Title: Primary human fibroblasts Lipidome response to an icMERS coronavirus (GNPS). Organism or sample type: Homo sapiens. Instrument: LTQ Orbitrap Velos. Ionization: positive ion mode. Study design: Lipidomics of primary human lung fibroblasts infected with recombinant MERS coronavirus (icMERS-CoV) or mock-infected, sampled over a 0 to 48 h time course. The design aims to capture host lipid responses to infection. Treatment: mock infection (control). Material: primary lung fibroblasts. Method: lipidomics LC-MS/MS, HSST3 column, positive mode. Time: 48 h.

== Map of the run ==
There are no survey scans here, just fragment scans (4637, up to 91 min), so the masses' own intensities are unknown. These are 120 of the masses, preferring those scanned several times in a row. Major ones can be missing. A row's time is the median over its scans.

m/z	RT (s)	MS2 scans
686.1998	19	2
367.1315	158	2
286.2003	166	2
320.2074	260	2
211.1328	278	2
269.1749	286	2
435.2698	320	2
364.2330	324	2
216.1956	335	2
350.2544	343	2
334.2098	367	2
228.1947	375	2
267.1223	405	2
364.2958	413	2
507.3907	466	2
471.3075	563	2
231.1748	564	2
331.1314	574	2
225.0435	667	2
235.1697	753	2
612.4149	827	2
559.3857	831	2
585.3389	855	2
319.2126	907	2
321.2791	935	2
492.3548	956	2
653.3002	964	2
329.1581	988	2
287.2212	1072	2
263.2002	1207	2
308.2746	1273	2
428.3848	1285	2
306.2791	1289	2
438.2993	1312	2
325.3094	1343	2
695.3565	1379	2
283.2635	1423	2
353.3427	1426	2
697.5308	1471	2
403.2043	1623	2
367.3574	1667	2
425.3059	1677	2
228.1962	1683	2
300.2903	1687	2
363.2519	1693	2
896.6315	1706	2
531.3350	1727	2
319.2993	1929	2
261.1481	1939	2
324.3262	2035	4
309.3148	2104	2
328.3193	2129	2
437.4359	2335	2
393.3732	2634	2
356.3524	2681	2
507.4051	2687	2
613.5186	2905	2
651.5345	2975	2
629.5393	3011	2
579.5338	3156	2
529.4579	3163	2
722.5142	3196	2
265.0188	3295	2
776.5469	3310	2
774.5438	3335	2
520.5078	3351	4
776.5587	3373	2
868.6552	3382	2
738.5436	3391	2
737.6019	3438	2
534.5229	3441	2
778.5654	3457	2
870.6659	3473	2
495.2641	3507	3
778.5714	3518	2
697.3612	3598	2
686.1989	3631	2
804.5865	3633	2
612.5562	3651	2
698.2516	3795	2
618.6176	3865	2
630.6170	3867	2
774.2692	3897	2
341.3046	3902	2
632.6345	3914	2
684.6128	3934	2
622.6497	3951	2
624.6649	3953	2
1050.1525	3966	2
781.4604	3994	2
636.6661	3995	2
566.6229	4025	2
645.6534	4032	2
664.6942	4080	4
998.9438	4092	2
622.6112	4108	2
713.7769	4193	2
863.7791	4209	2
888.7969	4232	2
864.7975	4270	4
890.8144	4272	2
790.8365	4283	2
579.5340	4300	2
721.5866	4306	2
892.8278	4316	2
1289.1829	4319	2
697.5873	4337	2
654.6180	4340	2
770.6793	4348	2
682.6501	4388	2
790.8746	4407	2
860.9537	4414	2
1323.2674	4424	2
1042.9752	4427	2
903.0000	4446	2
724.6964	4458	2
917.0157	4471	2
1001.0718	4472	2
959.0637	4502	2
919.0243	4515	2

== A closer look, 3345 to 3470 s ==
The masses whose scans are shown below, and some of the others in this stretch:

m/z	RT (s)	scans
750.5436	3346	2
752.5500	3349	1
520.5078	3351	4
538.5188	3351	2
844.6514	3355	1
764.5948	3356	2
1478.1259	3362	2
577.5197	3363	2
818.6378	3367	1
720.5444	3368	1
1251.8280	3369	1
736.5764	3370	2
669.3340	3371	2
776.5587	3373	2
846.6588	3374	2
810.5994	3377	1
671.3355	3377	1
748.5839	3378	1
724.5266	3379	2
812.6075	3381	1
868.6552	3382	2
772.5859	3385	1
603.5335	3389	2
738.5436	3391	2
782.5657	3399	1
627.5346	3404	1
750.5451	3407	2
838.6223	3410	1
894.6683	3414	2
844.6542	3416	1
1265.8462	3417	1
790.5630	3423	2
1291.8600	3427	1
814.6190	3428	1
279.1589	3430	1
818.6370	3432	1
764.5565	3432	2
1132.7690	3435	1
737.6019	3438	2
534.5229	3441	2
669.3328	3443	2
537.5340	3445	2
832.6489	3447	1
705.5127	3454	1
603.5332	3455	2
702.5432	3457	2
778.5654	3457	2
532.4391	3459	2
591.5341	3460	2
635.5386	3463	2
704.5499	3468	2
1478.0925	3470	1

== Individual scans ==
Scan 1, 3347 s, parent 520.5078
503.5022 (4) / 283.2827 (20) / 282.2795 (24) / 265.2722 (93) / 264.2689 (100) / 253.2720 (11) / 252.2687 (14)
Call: The fragments point to ceramide: Cer 18:1;O2/16:0, C34H67NO3, [M+H-H2O]+. Double-bond positions are not determined.
Annotated peaks:
252.2687 C17H34N+
264.2689 C18H34N+
282.2795 C18H36NO+

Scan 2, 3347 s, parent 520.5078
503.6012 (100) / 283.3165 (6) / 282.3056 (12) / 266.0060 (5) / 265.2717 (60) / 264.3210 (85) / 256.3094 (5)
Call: Composition C34H66NO2+; not identified further. This scan alone may not settle the call. Much of the strong signal is not assigned to this ion.

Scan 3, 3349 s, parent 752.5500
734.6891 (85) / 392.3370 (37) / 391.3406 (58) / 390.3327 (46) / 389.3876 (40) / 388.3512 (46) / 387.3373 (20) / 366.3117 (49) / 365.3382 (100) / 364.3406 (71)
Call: Tentative composition C43H77NO7P+. The selected precursor is its M+2 isotope peak.

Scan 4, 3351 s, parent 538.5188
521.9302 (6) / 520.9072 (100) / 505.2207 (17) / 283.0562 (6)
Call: Tentative composition C34H68NO3+. This scan alone may not settle the call. Much of the strong signal is not assigned to this ion.

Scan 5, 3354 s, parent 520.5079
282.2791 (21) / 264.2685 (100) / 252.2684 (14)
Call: Lipid: Cer 18:1;O2/16:0 (C34H67NO3, [M+H-H2O]+). Double-bond positions are not determined.
Annotated peaks:
252.2684 C17H34N+
264.2685 C18H34N+
282.2791 C18H36NO+

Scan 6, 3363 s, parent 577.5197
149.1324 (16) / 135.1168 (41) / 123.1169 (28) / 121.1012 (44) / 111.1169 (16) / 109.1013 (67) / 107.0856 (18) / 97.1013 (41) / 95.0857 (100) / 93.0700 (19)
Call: Composition C37H69O4+; not identified further. (p = 1.00).
Annotated peaks:
93.0700 C7H9+
95.0857 C7H11+
97.1013 C7H13+
107.0856 C8H11+
109.1013 C8H13+
111.1169 C8H15+
121.1012 C9H13+
123.1169 C9H15+
135.1168 C10H15+
149.1324 C11H17+

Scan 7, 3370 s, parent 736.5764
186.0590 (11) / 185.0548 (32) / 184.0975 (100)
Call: Tentative composition C43H78NO8+. This scan alone may not settle the call. (p = 0.72).
Annotated peaks:
184.0975 C9H14NO3+

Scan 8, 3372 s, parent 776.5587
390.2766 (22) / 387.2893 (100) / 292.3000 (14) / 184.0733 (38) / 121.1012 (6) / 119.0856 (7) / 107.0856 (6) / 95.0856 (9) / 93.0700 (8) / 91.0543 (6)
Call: Composition C45H79NO7P+; not identified further. (p = 1.00). Class: Glycerophospholipids.
Annotated peaks:
91.0543 C7H7+
93.0700 C7H9+
95.0856 C7H11+
107.0856 C8H11+
119.0856 C9H11+
121.1012 C9H13+
184.0733 C5H15NO4P+
292.3000 C20H38N+
387.2893 C25H39O3+

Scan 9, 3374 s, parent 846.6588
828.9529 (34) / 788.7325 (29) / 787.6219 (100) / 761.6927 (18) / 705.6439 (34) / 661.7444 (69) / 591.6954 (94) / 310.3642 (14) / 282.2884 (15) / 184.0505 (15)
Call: Tentative composition C54H88NO6+. This scan alone may not settle the call. Much of the strong signal is not assigned to this ion.

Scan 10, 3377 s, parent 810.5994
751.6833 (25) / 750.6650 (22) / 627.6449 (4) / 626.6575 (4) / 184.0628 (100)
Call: Tentative composition C46H85NO8P+. This scan alone may not settle the call. (p = 0.65).
Annotated peaks:
626.6575 C44H84N+ (loss of C2HO8P)
627.6449 C44H83O+ (loss of C2H2NO7P)

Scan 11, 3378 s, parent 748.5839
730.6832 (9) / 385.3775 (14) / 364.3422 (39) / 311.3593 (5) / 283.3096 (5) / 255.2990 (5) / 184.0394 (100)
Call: Likely the lipid PC 33:0 (C41H82NO8P, [M+H]+). This scan alone may not settle the call. (p = 0.84).
Annotated peaks:
184.0394 C11H6NO2+

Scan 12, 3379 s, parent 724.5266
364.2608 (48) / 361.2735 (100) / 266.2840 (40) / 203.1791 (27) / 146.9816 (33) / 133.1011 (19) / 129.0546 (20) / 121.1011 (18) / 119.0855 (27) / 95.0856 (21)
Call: Composition C41H75NO7P+; not identified further. (p = 1.00). Class: Glycerophospholipids.
Annotated peaks:
95.0856 C7H11+
119.0855 C9H11+
121.1011 C9H13+
129.0546 C6H9O3+
133.1011 C10H13+
203.1791 C15H23+
266.2840 C18H36N+
361.2735 C23H37O3+

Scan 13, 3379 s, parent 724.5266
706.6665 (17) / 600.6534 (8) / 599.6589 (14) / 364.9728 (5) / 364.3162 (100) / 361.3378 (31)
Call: Composition C41H75NO7P+; not identified further. (p = 0.98) Class: Glycerophospholipids. This scan alone may not settle the call.

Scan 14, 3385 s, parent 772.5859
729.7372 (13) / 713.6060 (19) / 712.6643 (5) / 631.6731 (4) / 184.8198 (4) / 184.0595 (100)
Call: Likely formula C43H82NO8P ([M+H]+, ion C43H83NO8P+). This scan alone may not settle the call. (p = 0.87).
Annotated peaks:
184.0595 C8H10NO4+

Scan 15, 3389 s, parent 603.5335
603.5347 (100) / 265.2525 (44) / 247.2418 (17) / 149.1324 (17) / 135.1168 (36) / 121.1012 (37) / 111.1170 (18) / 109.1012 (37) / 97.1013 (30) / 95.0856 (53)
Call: Likely formula C39H72O5 ([M+H-H2O]+, ion C39H71O4+). (p = 0.96). Class: Glycerolipids.
Annotated peaks:
95.0856 C7H11+
97.1013 C7H13+
109.1012 C8H13+
111.1170 C8H15+
121.1012 C9H13+
135.1168 C10H15+
149.1324 C11H17+
247.2418 C18H31+
265.2525 C18H33O+
603.5347 precursor

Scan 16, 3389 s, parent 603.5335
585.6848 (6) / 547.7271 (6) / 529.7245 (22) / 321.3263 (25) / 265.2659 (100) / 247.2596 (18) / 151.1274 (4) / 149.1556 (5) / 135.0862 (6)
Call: Composition C39H71O4+; not identified further. This scan alone may not settle the call. Much of the strong signal is not assigned to this ion.

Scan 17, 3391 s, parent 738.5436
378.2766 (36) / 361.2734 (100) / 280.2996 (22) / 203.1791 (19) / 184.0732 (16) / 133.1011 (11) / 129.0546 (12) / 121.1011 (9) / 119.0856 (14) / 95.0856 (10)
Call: Composition C42H77NO7P+; not identified further. (p = 0.99). Class: Glycerophospholipids.
Annotated peaks:
95.0856 C7H11+
119.0856 C9H11+
121.1011 C9H13+
129.0546 C6H9O3+
133.1011 C10H13+
184.0732 C5H15NO4P+
203.1791 C15H23+
280.2996 C19H38N+
361.2734 C23H37O3+

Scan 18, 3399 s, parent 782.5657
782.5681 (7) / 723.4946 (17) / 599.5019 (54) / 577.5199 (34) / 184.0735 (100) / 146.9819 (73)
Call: Composition C42H82NNaO8P+; not identified further. (p = 0.97). Class: Glycerophospholipids.
Annotated peaks:
146.9819 C2H5NaO4P+
723.4946 C39H73NaO8P+ (loss of C3H9N)
782.5681 precursor

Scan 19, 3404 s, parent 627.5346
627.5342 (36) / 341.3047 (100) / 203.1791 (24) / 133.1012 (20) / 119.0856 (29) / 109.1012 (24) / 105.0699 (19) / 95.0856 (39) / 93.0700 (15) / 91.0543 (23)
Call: Likely formula C41H72O5 ([M+H-H2O]+, ion C41H71O4+). (p = 0.95). Class: Glycerolipids.
Annotated peaks:
91.0543 C7H7+
93.0700 C7H9+
95.0856 C7H11+
105.0699 C8H9+
109.1012 C8H13+
119.0856 C9H11+
133.1012 C10H13+
203.1791 C15H23+
341.3047 C21H41O3+
627.5342 precursor

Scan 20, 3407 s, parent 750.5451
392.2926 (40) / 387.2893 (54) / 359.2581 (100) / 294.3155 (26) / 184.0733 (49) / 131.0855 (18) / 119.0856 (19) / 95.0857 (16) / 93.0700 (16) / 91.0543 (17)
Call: Composition C43H77NO7P+; not identified further. (p = 1.00). Class: Glycerophospholipids.
Annotated peaks:
91.0543 C7H7+
93.0700 C7H9+
95.0857 C7H11+
119.0856 C9H11+
131.0855 C10H11+
184.0733 C5H15NO4P+
294.3155 C20H40N+
359.2581 C23H35O3+
387.2893 C25H39O3+

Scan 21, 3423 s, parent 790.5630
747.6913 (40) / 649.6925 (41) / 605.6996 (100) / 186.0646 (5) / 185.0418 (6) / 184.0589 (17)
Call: Tentative composition C42H81NO10P+. This scan alone may not settle the call. Much of the strong signal is not assigned to this ion.

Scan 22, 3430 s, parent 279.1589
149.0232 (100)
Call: [M+H]+ of C16H22O4; a weak lead is Dibutyl phthalate, CCCCOC(=O)c1ccccc1C(=O)OCCCC or something close to it. (p = 0.52). Class: Benzene and substituted derivatives.
Annotated peaks:
149.0232 C8H5O3+ (loss of C8H18O)

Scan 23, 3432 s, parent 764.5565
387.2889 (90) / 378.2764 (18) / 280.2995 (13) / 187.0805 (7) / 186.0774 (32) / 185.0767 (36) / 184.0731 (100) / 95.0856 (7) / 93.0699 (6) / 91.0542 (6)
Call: Level 3: PC O-36:6 | C44H78NO7P | [M+H]+.
Annotated peaks:
91.0542 C7H7+
93.0699 C7H9+
95.0856 C7H11+
184.0731 C5H15NO4P+
280.2995 C19H38N+
387.2889 C25H39O3+

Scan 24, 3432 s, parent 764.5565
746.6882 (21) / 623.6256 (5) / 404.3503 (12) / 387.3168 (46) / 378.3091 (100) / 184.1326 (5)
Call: Tentative composition C44H79NO7P+. This scan alone may not settle the call. (p = 0.69).
Annotated peaks:
184.1326 C10H18NO2+
378.3091 C20H45NO3P+
404.3503 C26H46NO2+

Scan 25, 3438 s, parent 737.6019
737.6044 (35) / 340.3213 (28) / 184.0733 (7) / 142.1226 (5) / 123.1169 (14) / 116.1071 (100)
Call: Formula candidates: C43H81N2O7+ 0.08.

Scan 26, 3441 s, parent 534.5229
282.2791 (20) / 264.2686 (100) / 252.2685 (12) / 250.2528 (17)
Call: Level 3: Cer 18:1;O2/17:0 | C35H69NO3 | [M+H-H2O]+.
Annotated peaks:
250.2528 C17H32N+
252.2685 C17H34N+
264.2686 C18H34N+
282.2791 C18H36NO+

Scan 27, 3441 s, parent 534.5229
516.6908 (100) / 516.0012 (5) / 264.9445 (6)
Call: Composition C35H68NO2+; not identified further. This scan alone may not settle the call. Much of the strong signal is not assigned to this ion.

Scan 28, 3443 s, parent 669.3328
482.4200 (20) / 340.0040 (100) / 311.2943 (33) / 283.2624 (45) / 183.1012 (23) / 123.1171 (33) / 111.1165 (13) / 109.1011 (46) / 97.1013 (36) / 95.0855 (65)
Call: Fragments with one fitting formula: 111.1165 C8H15+, 97.1013 C7H13+.

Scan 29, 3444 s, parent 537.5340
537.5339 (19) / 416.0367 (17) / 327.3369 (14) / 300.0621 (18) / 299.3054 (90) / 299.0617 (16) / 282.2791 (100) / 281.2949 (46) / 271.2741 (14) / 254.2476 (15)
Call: [M+H]+ of C34H68N2O2; a weak lead is N-[2-(hexadecanoylamino)ethyl]hexadecanamide, CCCCCCCCCCCCCCCC(=O)NCCNC(=O)CCCCCCCCCCCCCCC or something close to it. (p = 0.57). Class: Fatty Acyls.
Annotated peaks:
254.2476 C16H32NO+
271.2741 C16H35N2O+
281.2949 C18H37N2+
282.2791 C18H36NO+
299.3054 C18H39N2O+
327.3369 C20H43N2O+
537.5339 precursor

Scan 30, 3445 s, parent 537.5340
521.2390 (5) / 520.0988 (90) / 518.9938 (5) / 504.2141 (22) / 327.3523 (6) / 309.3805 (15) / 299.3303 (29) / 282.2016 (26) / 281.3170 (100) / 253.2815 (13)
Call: Composition C34H69N2O2+; not identified further. This scan alone may not settle the call. Much of the strong signal is not assigned to this ion.

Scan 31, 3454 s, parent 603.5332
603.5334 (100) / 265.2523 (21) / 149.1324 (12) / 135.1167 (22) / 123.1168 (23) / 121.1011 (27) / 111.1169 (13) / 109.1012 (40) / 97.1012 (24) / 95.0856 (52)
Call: Likely formula C39H72O5 ([M+H-H2O]+, ion C39H71O4+). (p = 0.91).
Annotated peaks:
95.0856 C7H11+
97.1012 C7H13+
109.1012 C8H13+
111.1169 C8H15+
121.1011 C9H13+
123.1168 C9H15+
135.1167 C10H15+
149.1324 C11H17+
265.2523 C18H33O+
603.5334 precursor

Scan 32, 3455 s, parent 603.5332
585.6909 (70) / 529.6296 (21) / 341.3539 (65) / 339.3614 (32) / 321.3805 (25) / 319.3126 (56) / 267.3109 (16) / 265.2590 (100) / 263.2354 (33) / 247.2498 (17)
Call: Tentative composition C39H71O4+.

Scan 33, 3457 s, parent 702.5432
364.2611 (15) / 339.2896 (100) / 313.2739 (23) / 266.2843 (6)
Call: Composition C39H77NO7P+; not identified further. (p = 0.99). Class: Glycerophospholipids.
Annotated peaks:
266.2843 C18H36N+
313.2739 C19H37O3+
339.2896 C21H39O3+

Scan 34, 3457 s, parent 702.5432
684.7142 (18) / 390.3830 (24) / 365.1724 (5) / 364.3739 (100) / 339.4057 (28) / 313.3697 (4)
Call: A weak lead: PE 34:0, C39H78NO8P, [M+H-H2O]+. (p = 0.53)

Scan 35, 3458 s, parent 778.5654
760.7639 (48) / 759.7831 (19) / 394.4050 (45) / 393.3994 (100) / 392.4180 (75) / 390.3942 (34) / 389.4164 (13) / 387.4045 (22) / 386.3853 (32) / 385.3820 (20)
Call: Tentative composition C45H79NO7P+. The selected precursor is its M+2 isotope peak.

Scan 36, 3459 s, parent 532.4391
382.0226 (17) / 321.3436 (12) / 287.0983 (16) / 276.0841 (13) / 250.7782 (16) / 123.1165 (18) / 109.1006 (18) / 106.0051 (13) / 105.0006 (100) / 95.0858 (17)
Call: Formula candidates: C30H62NO4S+ 0.30.

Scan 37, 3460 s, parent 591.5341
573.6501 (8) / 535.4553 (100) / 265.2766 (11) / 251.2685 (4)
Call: Tentative composition C38H71O4+. This scan alone may not settle the call. Much of the strong signal is not assigned to this ion.

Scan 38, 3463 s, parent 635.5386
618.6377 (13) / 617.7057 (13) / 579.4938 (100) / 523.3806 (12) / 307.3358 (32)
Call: Formula candidates: C43H71O3+ 0.14.

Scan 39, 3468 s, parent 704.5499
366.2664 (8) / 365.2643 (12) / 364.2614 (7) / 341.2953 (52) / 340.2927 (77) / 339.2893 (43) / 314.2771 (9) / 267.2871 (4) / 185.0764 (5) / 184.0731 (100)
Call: Formula candidates: C39H79NO7P+ 0.16.

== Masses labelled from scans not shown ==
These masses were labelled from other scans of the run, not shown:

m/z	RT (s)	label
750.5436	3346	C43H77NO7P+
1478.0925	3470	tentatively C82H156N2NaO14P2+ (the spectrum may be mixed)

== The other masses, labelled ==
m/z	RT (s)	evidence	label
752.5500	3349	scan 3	perhaps an isotope peak of C43H77NO7P+
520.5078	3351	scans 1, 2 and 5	Cer 18:1;O2/16:0, C34H67NO3 [M+H-H2O]+
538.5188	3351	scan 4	tentatively C34H68NO3+ (the spectrum may be mixed)
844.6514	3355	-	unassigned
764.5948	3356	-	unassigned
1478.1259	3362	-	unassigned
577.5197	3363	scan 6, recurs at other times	C37H69O4+ (perhaps background, or a peak's tail)
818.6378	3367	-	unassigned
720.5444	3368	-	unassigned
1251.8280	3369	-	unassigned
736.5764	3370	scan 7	tentatively C43H78NO8+
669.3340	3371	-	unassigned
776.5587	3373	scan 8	C45H79NO7P+
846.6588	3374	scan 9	tentatively C54H88NO6+ (the spectrum may be mixed)
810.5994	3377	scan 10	tentatively C46H85NO8P+
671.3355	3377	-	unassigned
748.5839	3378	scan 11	likely PC 33:0, C41H82NO8P [M+H]+
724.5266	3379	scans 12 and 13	C41H75NO7P+
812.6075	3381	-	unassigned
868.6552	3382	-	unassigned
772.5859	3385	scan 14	probably C43H82NO8P [M+H]+
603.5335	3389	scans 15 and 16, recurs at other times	probably C39H72O5 [M+H-H2O]+ (perhaps background, or a peak's tail)
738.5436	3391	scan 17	C42H77NO7P+
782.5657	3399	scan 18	C42H82NNaO8P+
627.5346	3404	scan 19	probably C41H72O5 [M+H-H2O]+
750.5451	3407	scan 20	C43H77NO7P+
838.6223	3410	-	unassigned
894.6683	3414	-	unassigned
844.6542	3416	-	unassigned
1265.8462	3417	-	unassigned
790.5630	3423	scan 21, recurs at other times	tentatively C42H81NO10P+ (the spectrum may be mixed) (perhaps background, or a peak's tail)
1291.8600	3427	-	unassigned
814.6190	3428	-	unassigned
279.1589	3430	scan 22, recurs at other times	tentatively Dibutyl phthalate or an isomer, C16H22O4 [M+H]+, usually a lab contaminant (perhaps background, or a peak's tail)
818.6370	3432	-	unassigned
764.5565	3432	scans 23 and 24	PC O-36:6, C44H78NO7P [M+H]+
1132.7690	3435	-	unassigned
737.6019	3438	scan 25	unassigned
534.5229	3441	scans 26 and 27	Cer 18:1;O2/17:0, C35H69NO3 [M+H-H2O]+
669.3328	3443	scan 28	unassigned
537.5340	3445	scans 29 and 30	tentatively N-[2-(hexadecanoylamino)ethyl]hexadecanamide or an isomer, C34H68N2O2 [M+H]+, usually a lab contaminant
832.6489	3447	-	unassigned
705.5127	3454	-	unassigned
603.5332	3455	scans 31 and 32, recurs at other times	probably C39H72O5 [M+H-H2O]+ (perhaps background, or a peak's tail)
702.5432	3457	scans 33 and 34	tentatively PE 34:0, C39H78NO8P [M+H-H2O]+
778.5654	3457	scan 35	perhaps an isotope peak of C45H79NO7P+
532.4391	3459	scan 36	unassigned
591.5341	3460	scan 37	tentatively C38H71O4+ (the spectrum may be mixed)
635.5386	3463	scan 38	unassigned
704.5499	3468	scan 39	unassigned